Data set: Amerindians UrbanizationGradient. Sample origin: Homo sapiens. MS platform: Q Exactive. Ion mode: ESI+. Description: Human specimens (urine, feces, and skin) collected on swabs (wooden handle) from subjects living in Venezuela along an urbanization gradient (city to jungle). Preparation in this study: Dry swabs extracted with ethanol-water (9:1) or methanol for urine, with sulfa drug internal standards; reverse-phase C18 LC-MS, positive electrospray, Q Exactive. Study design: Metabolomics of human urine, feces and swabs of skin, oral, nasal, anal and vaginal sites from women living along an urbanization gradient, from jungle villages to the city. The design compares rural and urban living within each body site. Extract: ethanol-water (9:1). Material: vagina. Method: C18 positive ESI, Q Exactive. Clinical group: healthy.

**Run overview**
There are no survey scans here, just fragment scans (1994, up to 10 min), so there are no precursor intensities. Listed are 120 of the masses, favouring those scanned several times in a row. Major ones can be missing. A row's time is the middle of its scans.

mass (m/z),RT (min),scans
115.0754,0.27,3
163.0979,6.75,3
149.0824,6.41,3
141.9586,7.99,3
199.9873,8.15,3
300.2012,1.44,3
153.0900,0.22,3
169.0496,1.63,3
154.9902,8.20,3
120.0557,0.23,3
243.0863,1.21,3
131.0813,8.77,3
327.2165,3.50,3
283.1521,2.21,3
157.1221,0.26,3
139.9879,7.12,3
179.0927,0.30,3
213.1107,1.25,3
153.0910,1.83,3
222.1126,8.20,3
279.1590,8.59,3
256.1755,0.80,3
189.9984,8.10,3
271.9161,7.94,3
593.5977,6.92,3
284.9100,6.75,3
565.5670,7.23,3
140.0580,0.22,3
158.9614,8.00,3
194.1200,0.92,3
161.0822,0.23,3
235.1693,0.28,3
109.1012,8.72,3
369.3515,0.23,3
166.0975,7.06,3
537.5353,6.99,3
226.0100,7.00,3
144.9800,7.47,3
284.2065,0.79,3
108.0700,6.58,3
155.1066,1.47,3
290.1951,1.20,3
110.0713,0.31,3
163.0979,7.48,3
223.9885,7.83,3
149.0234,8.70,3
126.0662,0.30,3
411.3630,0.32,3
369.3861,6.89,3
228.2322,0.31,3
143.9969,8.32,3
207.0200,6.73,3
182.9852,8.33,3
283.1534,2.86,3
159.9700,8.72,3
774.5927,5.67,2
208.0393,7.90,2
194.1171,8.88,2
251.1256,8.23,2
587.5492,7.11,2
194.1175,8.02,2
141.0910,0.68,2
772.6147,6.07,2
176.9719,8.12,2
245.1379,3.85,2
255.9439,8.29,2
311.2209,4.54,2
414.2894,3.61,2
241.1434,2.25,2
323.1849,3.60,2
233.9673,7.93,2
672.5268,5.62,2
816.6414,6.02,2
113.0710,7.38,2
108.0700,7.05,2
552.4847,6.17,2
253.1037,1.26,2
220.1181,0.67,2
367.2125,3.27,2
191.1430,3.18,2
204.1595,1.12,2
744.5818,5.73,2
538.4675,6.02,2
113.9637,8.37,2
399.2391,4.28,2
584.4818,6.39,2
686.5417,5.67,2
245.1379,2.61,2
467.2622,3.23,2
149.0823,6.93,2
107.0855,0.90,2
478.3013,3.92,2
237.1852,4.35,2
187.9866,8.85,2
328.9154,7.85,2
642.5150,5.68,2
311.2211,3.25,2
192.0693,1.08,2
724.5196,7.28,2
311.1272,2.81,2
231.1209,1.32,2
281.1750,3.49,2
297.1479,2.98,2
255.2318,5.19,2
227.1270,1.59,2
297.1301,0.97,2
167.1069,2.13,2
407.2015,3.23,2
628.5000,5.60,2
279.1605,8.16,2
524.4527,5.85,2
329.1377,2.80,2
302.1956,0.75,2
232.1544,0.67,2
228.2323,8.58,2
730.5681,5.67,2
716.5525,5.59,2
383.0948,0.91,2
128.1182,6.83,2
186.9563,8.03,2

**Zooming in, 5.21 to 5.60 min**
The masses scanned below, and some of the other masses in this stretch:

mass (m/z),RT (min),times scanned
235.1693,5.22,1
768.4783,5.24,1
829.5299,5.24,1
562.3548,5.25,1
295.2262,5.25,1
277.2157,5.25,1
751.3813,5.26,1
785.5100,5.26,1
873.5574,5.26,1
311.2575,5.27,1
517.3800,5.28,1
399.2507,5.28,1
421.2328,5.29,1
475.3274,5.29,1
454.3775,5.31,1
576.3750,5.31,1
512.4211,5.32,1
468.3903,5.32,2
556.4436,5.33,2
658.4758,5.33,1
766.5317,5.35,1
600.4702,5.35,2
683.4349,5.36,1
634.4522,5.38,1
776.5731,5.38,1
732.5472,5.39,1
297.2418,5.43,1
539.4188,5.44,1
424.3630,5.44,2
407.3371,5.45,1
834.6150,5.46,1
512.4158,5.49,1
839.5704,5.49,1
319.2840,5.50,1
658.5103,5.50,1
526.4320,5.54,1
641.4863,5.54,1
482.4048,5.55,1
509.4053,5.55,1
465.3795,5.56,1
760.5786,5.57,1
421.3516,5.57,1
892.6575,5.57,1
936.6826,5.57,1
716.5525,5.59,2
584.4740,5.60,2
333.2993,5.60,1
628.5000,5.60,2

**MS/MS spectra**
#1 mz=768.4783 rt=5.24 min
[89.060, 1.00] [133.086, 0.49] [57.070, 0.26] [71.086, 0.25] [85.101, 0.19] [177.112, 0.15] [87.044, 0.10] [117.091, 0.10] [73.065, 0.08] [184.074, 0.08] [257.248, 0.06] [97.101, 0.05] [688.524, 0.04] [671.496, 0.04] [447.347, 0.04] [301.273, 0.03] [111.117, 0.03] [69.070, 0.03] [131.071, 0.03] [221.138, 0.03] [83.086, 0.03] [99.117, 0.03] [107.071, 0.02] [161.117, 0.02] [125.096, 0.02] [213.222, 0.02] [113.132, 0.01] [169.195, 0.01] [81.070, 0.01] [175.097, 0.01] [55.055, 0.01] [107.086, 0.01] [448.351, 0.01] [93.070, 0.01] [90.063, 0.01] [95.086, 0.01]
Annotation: Best ion formula, uncertain: C34H74NO15S+.
Chance of each structure for C34H70O15S [M+NH4]+: CCCCCCCCCCCCOCCOCCOCCOCCOCCOCCOCCOCCOCCOCCOCCOS(=O)(=O)O: 0.49; something else: 0.51
Peak formulas, by exact mass: 57.070 C4H9+; 71.086 C5H11+; 73.065 C4H9O+; 85.101 C6H13+; 87.044 C4H7O2+; 89.060 C4H9O2+; 97.101 C7H13+; 117.091 C6H13O2+; 133.086 C6H13O3+; 177.112 C8H17O4+; 257.248 C16H33O2+

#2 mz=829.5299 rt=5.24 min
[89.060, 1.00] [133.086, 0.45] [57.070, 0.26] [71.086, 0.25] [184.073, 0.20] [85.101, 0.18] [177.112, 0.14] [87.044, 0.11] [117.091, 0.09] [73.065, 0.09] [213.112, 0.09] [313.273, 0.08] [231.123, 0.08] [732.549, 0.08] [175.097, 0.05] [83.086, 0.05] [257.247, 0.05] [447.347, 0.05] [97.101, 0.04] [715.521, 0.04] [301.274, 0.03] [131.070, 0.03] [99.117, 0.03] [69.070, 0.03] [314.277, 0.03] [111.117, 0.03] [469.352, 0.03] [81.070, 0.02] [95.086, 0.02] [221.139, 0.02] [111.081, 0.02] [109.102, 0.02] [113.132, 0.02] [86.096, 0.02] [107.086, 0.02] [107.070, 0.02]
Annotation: Low-mass fragments fit 89.060 C4H9O2+, 87.044 C4H7O2+, 85.101 C6H13+, 83.086 C6H11+, 73.065 C4H9O+, 71.086 C5H11+, 57.070 C4H9+. Possible markers: 89.060 (polyethylene glycol unit).

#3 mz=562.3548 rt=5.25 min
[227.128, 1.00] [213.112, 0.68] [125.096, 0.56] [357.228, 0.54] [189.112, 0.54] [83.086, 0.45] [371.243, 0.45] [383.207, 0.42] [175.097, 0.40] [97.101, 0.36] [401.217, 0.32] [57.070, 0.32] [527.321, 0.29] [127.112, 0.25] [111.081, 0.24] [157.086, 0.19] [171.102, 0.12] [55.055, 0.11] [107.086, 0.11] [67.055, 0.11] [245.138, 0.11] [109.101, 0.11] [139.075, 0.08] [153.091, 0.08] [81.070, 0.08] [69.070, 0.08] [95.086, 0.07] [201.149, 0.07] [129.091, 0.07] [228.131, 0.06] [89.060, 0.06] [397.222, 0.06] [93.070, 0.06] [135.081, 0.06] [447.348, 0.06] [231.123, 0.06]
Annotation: Best ion formula, uncertain: C28H52NO10+.
Peak formulas, by exact mass: 55.055 C4H7+; 57.070 C4H9+; 67.055 C5H7+; 69.070 C5H9+; 81.070 C6H9+; 83.086 C6H11+; 89.060 C4H9O2+; 93.070 C7H9+; 95.086 C7H11+; 97.101 C7H13+; 107.086 C8H11+; 109.101 C8H13+; 111.081 C7H11O+; 125.096 C8H13O+; 127.112 C8H15O+; 129.091 C7H13O2+; 135.081 C9H11O+; 139.075 C8H11O2+; 153.091 C9H13O2+; 157.086 C8H13O3+; 171.102 C9H15O3+; 175.097 C8H15O4+; 189.112 C9H17O4+; 201.149 C11H21O3+; 213.112 C11H17O4+; 227.128 C12H19O4+; 231.123 C11H19O5+; 245.138 C12H21O5+; 357.228 C19H33O6+; 371.243 C20H35O6+; 401.217 C20H33O8+; 527.321 C28H47O9+

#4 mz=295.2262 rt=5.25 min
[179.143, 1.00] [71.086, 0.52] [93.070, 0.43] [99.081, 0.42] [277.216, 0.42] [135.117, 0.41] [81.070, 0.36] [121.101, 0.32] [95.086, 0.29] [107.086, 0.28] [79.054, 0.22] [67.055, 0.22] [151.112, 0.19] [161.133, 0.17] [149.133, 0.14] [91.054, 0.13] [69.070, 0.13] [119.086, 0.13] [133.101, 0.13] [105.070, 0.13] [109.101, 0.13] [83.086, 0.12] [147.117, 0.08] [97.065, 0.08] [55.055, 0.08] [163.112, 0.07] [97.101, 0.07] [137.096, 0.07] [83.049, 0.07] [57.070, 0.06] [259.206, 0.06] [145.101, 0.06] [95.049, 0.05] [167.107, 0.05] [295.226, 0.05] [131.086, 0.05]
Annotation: Likely formula C18H30O3 ([M+H]+, ion C18H31O3+). Class: Fatty Acyls.
Peak formulas, by exact mass: 55.055 C4H7+; 57.070 C4H9+; 67.055 C5H7+; 69.070 C5H9+; 71.086 C5H11+; 79.054 C6H7+; 81.070 C6H9+; 83.049 C5H7O+; 83.086 C6H11+; 91.054 C7H7+; 93.070 C7H9+; 95.049 C6H7O+; 95.086 C7H11+; 97.065 C6H9O+; 97.101 C7H13+; 99.081 C6H11O+; 105.070 C8H9+; 107.086 C8H11+; 109.101 C8H13+; 119.086 C9H11+; 121.101 C9H13+; 131.086 C10H11+; 133.101 C10H13+; 135.117 C10H15+; 137.096 C9H13O+; 145.101 C11H13+; 147.117 C11H15+; 149.133 C11H17+; 151.112 C10H15O+; 161.133 C12H17+; 163.112 C11H15O+; 167.107 C10H15O2+; 179.143 C12H19O+; 259.206 C18H27O+; 277.216 C18H29O2+; 295.226 precursor

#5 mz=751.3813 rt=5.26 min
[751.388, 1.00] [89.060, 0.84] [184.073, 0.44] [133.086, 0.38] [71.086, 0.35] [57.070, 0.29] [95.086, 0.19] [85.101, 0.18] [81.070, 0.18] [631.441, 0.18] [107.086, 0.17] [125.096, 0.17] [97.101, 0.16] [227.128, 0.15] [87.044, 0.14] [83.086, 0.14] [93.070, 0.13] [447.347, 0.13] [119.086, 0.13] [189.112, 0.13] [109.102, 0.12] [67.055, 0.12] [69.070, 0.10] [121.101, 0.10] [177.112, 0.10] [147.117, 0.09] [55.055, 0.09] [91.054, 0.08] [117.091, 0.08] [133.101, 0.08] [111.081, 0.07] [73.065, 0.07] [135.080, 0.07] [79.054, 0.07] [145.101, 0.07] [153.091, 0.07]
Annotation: Low-mass fragments fit 147.117 C11H15+, 145.101 C11H13+, 133.101 C10H13+, 125.096 C8H13O+, 121.101 C9H13+, 119.086 C9H11+, 109.102 C8H13+, 107.086 C8H11+, 97.101 C7H13+, 95.086 C7H11+, 93.070 C7H9+, 91.054 C7H7+, 89.060 C4H9O2+, 87.044 C4H7O2+, 85.101 C6H13+, 83.086 C6H11+, 81.070 C6H9+, 79.054 C6H7+, 73.065 C4H9O+, 71.086 C5H11+, 69.070 C5H9+, 67.055 C5H7+, 57.070 C4H9+, 55.055 C4H7+. Possible markers: 89.060 (polyethylene glycol unit).

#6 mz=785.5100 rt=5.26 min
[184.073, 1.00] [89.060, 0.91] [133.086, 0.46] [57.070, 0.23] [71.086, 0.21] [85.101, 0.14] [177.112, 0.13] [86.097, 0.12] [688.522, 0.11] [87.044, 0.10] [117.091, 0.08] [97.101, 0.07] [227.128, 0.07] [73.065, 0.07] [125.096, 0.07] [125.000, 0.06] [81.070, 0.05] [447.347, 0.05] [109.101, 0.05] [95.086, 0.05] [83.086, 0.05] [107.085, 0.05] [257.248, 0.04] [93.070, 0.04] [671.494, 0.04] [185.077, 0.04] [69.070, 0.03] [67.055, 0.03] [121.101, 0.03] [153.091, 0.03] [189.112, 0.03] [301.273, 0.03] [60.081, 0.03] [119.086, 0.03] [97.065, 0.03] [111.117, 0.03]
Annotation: Low-mass fragments fit 125.096 C8H13O+, 109.101 C8H13+, 97.101 C7H13+, 89.060 C4H9O2+, 87.044 C4H7O2+, 86.097 C5H12N+, 85.101 C6H13+, 81.070 C6H9+, 73.065 C4H9O+, 71.086 C5H11+, 57.070 C4H9+. Possible markers: 89.060 (polyethylene glycol unit).

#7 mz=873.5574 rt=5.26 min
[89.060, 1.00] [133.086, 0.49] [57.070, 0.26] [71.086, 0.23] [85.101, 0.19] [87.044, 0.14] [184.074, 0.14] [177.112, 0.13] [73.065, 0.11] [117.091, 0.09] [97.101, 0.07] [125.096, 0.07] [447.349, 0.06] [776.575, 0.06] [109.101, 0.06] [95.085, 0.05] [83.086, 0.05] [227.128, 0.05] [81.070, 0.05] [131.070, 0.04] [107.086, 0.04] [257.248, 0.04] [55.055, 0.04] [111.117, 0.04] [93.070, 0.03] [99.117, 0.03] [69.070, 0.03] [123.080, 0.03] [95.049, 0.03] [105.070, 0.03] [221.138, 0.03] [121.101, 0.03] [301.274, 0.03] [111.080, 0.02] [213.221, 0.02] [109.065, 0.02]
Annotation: Low-mass fragments fit 109.101 C8H13+, 97.101 C7H13+, 95.085 C7H11+, 89.060 C4H9O2+, 87.044 C4H7O2+, 85.101 C6H13+, 83.086 C6H11+, 73.065 C4H9O+, 71.086 C5H11+, 57.070 C4H9+. Possible markers: 89.060 (polyethylene glycol unit).

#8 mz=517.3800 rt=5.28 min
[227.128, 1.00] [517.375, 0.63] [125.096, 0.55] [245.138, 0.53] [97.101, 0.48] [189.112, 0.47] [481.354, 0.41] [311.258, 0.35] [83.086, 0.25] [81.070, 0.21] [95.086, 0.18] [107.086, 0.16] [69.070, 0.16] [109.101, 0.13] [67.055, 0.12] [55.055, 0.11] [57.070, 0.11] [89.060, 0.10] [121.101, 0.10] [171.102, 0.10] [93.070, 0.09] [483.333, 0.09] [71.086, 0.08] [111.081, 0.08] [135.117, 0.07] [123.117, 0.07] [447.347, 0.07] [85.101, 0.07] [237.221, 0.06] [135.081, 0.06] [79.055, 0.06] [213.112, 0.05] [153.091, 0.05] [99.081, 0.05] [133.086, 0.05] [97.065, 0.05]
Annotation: Low-mass fragments fit 171.102 C9H15O3+, 135.117 C10H15+, 123.117 C9H15+, 121.101 C9H13+, 109.101 C8H13+, 107.086 C8H11+, 97.101 C7H13+, 95.086 C7H11+, 93.070 C7H9+, 89.060 C4H9O2+, 85.101 C6H13+, 83.086 C6H11+, 81.070 C6H9+, 79.055 C6H7+, 71.086 C5H11+, 69.070 C5H9+, 67.055 C5H7+, 57.070 C4H9+, 55.055 C4H7+.

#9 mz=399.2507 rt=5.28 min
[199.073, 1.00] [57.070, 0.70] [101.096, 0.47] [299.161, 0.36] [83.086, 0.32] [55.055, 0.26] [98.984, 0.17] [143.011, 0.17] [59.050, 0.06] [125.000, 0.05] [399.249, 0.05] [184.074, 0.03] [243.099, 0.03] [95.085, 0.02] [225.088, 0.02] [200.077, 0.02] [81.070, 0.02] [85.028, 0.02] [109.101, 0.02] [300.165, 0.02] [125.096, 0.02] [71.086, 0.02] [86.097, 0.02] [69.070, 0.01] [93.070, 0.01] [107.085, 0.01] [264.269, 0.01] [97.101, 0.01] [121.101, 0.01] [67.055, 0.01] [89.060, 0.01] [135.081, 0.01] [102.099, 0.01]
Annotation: C18H39O7P, seen as [M+H]+; assigned to Tri(butoxyethyl)phosphate, CCCCOCCOP(=O)(OCCOCCCC)OCCOCCCC. Class: Organic phosphoric acids and derivatives.
Chance of each structure for C18H39O7P [M+H]+: Tri(butoxyethyl)phosphate, CCCCOCCOP(=O)(OCCOCCCC)OCCOCCCC: 0.97; something else: 0.03
Peak formulas, by exact mass: 55.055 C4H7+; 57.070 C4H9+; 59.050 C3H7O+; 83.086 C6H11+; 98.984 H4O4P+; 101.096 C6H13O+; 125.000 C2H6O4P+; 143.011 C2H8O5P+; 199.073 C6H16O5P+; 299.161 C12H28O6P+; 399.249 precursor

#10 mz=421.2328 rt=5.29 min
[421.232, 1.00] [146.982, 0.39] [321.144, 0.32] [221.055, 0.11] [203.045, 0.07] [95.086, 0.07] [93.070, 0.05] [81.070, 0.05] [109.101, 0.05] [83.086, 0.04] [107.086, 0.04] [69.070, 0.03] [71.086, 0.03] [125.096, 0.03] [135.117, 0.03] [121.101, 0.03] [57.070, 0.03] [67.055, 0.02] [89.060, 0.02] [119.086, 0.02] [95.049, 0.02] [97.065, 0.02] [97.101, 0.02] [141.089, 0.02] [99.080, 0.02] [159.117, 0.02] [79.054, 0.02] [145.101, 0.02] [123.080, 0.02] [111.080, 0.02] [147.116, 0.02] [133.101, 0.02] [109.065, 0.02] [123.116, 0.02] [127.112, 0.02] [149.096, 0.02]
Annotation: Elutes with scan 9, and the two masses fit one molecule, C18H39O7P, as [M+H]+ there and [M+Na]+ here. Tri(butoxyethyl)phosphate, CCCCOCCOP(=O)(OCCOCCCC)OCCOCCCC or a close isomer (C18H39O7P, [M+Na]+). A better scan would help confirm this.
Chance of each structure for C18H39O7P [M+Na]+: Tri(butoxyethyl)phosphate, CCCCOCCOP(=O)(OCCOCCCC)OCCOCCCC: 0.40; something else: 0.60
Peak formulas, by exact mass: 57.070 C4H9+; 67.055 C5H7+; 69.070 C5H9+; 71.086 C5H11+; 79.054 C6H7+; 81.070 C6H9+; 83.086 C6H11+; 89.060 C4H9O2+; 93.070 C7H9+; 95.049 C6H7O+; 95.086 C7H11+; 97.065 C6H9O+; 97.101 C7H13+; 99.080 C6H11O+; 107.086 C8H11+; 109.065 C7H9O+; 109.101 C8H13+; 111.080 C7H11O+; 119.086 C9H11+; 121.101 C9H13+; 123.116 C9H15+; 125.096 C8H13O+; 127.112 C8H15O+; 133.101 C10H13+; 135.117 C10H15+; 141.089 C6H14NaO2+; 145.101 C11H13+; 146.982 C2H5NaO4P+; 147.116 C11H15+; 149.096 C10H13O+; 159.117 C12H15+; 203.045 C6H13NaO4P+; 221.055 C6H15NaO5P+; 321.144 C12H27NaO6P+; 421.232 precursor

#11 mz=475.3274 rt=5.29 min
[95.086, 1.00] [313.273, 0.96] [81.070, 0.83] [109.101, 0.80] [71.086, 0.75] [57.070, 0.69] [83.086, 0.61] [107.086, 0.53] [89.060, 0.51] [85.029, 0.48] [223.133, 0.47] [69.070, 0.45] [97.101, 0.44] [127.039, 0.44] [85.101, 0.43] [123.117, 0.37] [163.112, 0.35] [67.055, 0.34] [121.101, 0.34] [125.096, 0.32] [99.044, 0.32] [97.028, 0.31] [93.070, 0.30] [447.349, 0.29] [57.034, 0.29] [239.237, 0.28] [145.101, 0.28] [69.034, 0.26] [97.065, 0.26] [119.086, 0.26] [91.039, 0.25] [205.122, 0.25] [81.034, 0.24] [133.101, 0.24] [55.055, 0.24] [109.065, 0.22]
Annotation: Best ion formula, uncertain: C25H47O8+.
Peak formulas, by exact mass: 55.055 C4H7+; 57.034 C3H5O+; 57.070 C4H9+; 67.055 C5H7+; 69.034 C4H5O+; 69.070 C5H9+; 71.086 C5H11+; 81.034 C5H5O+; 81.070 C6H9+; 83.086 C6H11+; 85.029 C4H5O2+; 85.101 C6H13+; 89.060 C4H9O2+; 91.039 C3H7O3+; 93.070 C7H9+; 95.086 C7H11+; 97.028 C5H5O2+; 97.065 C6H9O+; 97.101 C7H13+; 99.044 C5H7O2+; 107.086 C8H11+; 109.065 C7H9O+; 109.101 C8H13+; 119.086 C9H11+; 121.101 C9H13+; 123.117 C9H15+; 125.096 C8H13O+; 127.039 C6H7O3+; 133.101 C10H13+; 145.101 C11H13+; 163.112 C11H15O+; 205.122 C13H17O2+; 223.133 C13H19O3+; 239.237 C16H31O+; 313.273 C19H37O3+

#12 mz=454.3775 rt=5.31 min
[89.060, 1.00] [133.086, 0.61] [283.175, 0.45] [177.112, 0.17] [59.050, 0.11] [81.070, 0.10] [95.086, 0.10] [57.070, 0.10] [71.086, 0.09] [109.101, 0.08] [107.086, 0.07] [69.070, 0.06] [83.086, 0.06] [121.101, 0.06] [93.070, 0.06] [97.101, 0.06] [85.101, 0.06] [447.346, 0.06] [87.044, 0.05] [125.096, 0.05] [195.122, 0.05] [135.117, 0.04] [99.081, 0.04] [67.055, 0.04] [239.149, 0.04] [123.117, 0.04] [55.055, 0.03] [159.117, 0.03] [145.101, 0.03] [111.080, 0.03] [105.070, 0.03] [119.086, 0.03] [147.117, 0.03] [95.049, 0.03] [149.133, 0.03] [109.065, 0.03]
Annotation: Low-mass fragments fit 121.101 C9H13+, 109.101 C8H13+, 107.086 C8H11+, 97.101 C7H13+, 95.086 C7H11+, 93.070 C7H9+, 89.060 C4H9O2+, 85.101 C6H13+, 83.086 C6H11+, 81.070 C6H9+, 71.086 C5H11+, 69.070 C5H9+, 59.050 C3H7O+, 57.070 C4H9+. Possible markers: 89.060 (polyethylene glycol unit).

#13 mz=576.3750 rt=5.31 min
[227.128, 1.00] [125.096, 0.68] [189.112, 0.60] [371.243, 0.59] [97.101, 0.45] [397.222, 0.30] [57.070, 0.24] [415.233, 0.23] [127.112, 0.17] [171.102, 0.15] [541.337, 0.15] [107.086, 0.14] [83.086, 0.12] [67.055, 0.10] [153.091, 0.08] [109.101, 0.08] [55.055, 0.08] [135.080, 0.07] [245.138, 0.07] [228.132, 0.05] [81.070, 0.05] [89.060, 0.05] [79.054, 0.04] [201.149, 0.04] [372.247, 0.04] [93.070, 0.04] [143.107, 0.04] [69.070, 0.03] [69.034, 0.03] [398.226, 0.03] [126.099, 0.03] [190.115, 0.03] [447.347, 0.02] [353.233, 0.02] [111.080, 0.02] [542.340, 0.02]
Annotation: Best ion formula, uncertain: C29H54NO10+.
Peak formulas, by exact mass: 55.055 C4H7+; 57.070 C4H9+; 67.055 C5H7+; 79.054 C6H7+; 81.070 C6H9+; 83.086 C6H11+; 89.060 C4H9O2+; 93.070 C7H9+; 97.101 C7H13+; 107.086 C8H11+; 109.101 C8H13+; 125.096 C8H13O+; 127.112 C8H15O+; 135.080 C9H11O+; 143.107 C8H15O2+; 153.091 C9H13O2+; 171.102 C9H15O3+; 189.112 C9H17O4+; 201.149 C11H21O3+; 227.128 C12H19O4+; 245.138 C12H21O5+; 371.243 C20H35O6+; 415.233 C21H35O8+; 541.337 C29H49O9+

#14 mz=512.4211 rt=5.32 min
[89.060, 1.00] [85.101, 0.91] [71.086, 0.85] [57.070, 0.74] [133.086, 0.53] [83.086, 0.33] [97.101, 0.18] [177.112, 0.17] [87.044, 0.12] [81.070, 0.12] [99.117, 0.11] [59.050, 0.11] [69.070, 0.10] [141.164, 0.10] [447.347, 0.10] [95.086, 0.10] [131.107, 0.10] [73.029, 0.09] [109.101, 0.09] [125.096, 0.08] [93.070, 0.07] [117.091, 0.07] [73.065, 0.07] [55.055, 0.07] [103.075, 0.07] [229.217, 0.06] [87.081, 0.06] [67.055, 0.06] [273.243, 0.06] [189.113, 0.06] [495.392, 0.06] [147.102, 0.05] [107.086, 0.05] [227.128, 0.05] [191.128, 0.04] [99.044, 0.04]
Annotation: Low-mass fragments fit 141.164 C10H21+, 109.101 C8H13+, 107.086 C8H11+, 99.117 C7H15+, 97.101 C7H13+, 95.086 C7H11+, 93.070 C7H9+, 89.060 C4H9O2+, 87.081 C5H11O+, 87.044 C4H7O2+, 85.101 C6H13+, 83.086 C6H11+, 81.070 C6H9+, 73.065 C4H9O+, 73.029 C3H5O2+, 71.086 C5H11+, 69.070 C5H9+, 67.055 C5H7+, 59.050 C3H7O+, 57.070 C4H9+, 55.055 C4H7+. Possible markers: 89.060 (polyethylene glycol unit).

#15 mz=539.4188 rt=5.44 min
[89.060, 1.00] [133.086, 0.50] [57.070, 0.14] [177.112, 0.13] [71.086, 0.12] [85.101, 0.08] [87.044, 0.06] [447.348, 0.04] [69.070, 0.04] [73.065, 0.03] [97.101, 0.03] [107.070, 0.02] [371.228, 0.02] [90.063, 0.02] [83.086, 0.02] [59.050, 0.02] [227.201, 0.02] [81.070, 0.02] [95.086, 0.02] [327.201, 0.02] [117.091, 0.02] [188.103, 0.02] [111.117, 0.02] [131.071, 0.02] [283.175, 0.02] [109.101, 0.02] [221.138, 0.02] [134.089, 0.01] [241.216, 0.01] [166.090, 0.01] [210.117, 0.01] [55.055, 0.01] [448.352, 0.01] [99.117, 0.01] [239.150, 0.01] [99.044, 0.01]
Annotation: Likely Octaethylene glycol monododecyl ether, CCCCCCCCCCCCOCCOCCOCCOCCOCCOCCOCCOCCO or a close isomer (C28H58O9, [M+H]+). Class: Organooxygen compounds.
Peak formulas, by exact mass: 57.070 C4H9+; 71.086 C5H11+; 85.101 C6H13+; 87.044 C4H7O2+; 89.060 C4H9O2+; 133.086 C6H13O3+; 177.112 C8H17O4+

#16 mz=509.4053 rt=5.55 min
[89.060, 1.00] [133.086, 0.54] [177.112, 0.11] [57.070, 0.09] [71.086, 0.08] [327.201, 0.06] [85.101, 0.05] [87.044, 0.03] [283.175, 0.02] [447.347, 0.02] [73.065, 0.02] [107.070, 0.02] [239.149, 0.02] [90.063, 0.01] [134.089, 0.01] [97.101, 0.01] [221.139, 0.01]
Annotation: Likely formula C27H56O8 ([M+H]+, ion C27H57O8+). Class: Organooxygen compounds.
Chance of each structure for C27H56O8 [M+H]+: CCCCCCCCCCCCCOCCOCCOCCOCCOCCOCCOCCO: 0.17; CCCCCCCCCCCC(C)OCCOCCOCCOCCOCCOCCOCCO (in silico): 0.08; CC(C)CCCCCCCCCCOCCOCCOCCOCCOCCOCCOCCO: 0.04; something else: 0.71
Peak formulas, by exact mass: 57.070 C4H9+; 71.086 C5H11+; 85.101 C6H13+; 327.201 C14H31O8+

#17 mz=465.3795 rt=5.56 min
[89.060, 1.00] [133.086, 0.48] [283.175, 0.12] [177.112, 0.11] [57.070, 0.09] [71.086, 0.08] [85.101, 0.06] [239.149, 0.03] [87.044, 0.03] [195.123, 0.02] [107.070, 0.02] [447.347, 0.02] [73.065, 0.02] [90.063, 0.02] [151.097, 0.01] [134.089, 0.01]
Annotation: Likely formula C25H52O7 ([M+H]+, ion C25H53O7+). Class: Organooxygen compounds.
Chance of each structure for C25H52O7 [M+H]+: CCCCCCCCCCCCCOCCOCCOCCOCCOCCOCCO: 0.18; CCCCCCCCCCCC(C)OCCOCCOCCOCCOCCOCCO (in silico): 0.09; something else: 0.73
Peak formulas, by exact mass: 57.070 C4H9+; 71.086 C5H11+; 85.101 C6H13+; 283.175 C12H27O7+

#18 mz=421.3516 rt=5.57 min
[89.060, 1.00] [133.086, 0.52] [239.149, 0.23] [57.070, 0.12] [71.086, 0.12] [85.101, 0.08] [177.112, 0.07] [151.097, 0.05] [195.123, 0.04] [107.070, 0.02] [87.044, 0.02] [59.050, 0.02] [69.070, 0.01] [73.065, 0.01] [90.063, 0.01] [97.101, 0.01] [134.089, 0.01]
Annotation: Likely formula C23H48O6 ([M+H]+, ion C23H49O6+). Class: Organooxygen compounds.
Chance of each structure for C23H48O6 [M+H]+: 2-[2-[2-[2-(2-tridecoxyethoxy)ethoxy]ethoxy]ethoxy]ethanol, CCCCCCCCCCCCCOCCOCCOCCOCCOCCO: 0.48; something else: 0.52
Peak formulas, by exact mass: 57.070 C4H9+; 71.086 C5H11+; 85.101 C6H13+; 151.097 C6H15O4+; 195.123 C8H19O5+; 239.149 C10H23O6+

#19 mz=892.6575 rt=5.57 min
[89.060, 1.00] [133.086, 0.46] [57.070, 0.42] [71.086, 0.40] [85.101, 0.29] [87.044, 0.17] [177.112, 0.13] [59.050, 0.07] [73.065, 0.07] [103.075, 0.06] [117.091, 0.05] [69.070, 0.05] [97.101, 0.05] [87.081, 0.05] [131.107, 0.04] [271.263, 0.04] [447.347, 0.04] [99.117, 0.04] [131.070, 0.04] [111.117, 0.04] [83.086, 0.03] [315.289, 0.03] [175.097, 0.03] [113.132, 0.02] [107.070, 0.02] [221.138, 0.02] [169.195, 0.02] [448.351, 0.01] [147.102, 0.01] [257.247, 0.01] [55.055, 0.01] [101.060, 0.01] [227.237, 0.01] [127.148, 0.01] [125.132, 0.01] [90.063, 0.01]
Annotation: Likely formula C44H90O16 ([M+NH4]+, ion C44H94NO16+). Class: Organooxygen compounds.
Peak formulas, by exact mass: 57.070 C4H9+; 59.050 C3H7O+; 69.070 C5H9+; 71.086 C5H11+; 73.065 C4H9O+; 85.101 C6H13+; 87.044 C4H7O2+; 87.081 C5H11O+; 89.060 C4H9O2+; 97.101 C7H13+; 99.117 C7H15+; 103.075 C5H11O2+; 117.091 C6H13O2+; 131.070 C6H11O3+; 131.107 C7H15O2+; 133.086 C6H13O3+; 177.112 C8H17O4+; 271.263 C17H35O2+; 447.347 C28H47O4+

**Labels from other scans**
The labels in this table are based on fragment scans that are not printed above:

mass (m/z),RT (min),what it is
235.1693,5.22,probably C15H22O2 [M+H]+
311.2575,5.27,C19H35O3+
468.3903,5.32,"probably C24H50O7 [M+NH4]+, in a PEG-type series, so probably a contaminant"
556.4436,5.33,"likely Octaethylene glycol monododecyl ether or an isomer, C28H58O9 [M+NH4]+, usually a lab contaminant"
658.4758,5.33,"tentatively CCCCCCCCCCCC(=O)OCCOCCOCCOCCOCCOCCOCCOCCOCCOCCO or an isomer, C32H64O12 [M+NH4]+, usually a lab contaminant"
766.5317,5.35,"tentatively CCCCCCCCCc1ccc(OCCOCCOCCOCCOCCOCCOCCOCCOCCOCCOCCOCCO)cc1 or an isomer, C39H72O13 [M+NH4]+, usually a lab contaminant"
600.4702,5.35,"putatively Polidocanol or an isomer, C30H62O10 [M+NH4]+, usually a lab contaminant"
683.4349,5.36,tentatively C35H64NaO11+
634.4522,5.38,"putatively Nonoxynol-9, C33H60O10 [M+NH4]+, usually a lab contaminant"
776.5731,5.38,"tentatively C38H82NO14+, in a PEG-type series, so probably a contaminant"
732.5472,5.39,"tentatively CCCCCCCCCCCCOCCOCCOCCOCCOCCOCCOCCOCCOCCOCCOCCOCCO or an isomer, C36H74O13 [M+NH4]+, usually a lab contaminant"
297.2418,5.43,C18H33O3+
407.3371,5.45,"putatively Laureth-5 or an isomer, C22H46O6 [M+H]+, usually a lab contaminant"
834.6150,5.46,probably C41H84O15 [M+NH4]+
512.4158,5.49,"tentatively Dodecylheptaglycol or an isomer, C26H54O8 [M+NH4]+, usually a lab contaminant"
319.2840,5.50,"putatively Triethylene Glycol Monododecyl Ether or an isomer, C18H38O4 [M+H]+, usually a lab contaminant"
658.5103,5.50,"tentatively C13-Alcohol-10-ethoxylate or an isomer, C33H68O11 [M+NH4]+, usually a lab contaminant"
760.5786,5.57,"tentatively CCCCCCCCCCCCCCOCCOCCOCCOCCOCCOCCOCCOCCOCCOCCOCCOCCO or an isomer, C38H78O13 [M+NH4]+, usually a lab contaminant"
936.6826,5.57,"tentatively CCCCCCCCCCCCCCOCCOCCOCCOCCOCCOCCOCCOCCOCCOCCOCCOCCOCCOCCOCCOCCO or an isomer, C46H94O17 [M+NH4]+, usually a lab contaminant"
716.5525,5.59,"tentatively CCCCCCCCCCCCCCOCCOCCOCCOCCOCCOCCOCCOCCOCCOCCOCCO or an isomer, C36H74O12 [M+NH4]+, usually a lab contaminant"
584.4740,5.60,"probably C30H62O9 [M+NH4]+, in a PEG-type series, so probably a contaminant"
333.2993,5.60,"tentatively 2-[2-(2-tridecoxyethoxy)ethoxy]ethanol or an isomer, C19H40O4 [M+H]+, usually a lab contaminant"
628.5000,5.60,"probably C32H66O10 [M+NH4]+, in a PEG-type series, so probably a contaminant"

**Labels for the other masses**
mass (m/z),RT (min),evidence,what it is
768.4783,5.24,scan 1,"tentatively C34H74NO15S+, in a PEG-type series, so probably a contaminant"
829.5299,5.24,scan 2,not assigned
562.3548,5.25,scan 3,tentatively C28H52NO10+
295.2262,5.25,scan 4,probably C18H30O3 [M+H]+
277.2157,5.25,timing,probably [M+H-H2O]+ of the molecule that gives 295.2262 (C18H30O3)
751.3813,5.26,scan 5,not assigned
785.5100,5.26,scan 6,not assigned
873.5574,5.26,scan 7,not assigned
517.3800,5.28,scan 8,not assigned
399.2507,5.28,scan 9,"Tri(butoxyethyl)phosphate, C18H39O7P [M+H]+, usually a lab contaminant"
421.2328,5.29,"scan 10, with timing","probably [M+Na]+ of the molecule that gives 399.2507 (Tri(butoxyethyl)phosphate), usually a lab contaminant"
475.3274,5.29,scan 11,tentatively C25H47O8+
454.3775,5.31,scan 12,not assigned
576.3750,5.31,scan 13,tentatively C29H54NO10+
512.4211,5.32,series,"likely a PEG-type polymer or detergent, one of a series with steps of C2H4O"
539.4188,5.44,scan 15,"likely Octaethylene glycol monododecyl ether or an isomer, C28H58O9 [M+H]+, usually a lab contaminant"
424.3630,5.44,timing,"probably [M+NH4]+ of the molecule that gives 407.3371 (putatively Laureth-5 or an isomer), usually a lab contaminant"
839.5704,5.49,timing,probably [M+Na]+ of the molecule that gives 834.6150 (C41H84O15)
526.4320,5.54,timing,"probably [M+NH4]+ of the molecule that gives 509.4053 (C27H56O8), in a PEG-type series, so probably a contaminant"
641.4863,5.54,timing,"probably [M+H]+ of the molecule that gives 658.5103 (tentatively C13-Alcohol-10-ethoxylate or an isomer), usually a lab contaminant"
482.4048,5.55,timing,"probably [M+NH4]+ of the molecule that gives 465.3795 (C25H52O7), in a PEG-type series, so probably a contaminant"
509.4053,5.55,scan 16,"probably C27H56O8 [M+H]+, in a PEG-type series, so probably a contaminant"
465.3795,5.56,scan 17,"probably C25H52O7 [M+H]+, in a PEG-type series, so probably a contaminant"
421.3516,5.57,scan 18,"probably C23H48O6 [M+H]+, in a PEG-type series, so probably a contaminant"
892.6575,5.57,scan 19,"probably C44H90O16 [M+NH4]+, in a PEG-type series, so probably a contaminant"

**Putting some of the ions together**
- At 5.25 min, 2 masses probably come from one molecule, C18H30O3: 295.2262 [M+H]+ and 277.2157 [M+H-H2O]+.
- At 5.28 min, 2 masses probably come from one molecule, Tri(butoxyethyl)phosphate (C18H39O7P), usually a lab contaminant: 399.2507 [M+H]+ and 421.2328 [M+Na]+.
- At 5.45 min, 2 masses probably come from one molecule, putatively Laureth-5 or an isomer (C22H46O6), usually a lab contaminant: 407.3371 [M+H]+ and 424.3630 [M+NH4]+.
- At 5.46 min, 2 masses probably come from one molecule, C41H84O15: 834.6150 [M+NH4]+ and 839.5704 [M+Na]+.
- At 5.50 min, 2 masses probably come from one molecule, tentatively C13-Alcohol-10-ethoxylate or an isomer (C33H68O11), usually a lab contaminant: 658.5103 [M+NH4]+ and 641.4863 [M+H]+.
- At 5.55 min, 2 masses probably come from one molecule, C27H56O8, in a PEG-type series, so probably a contaminant: 509.4053 [M+H]+ and 526.4320 [M+NH4]+.
- At 5.56 min, 2 masses probably come from one molecule, C25H52O7, in a PEG-type series, so probably a contaminant: 465.3795 [M+H]+ and 482.4048 [M+NH4]+.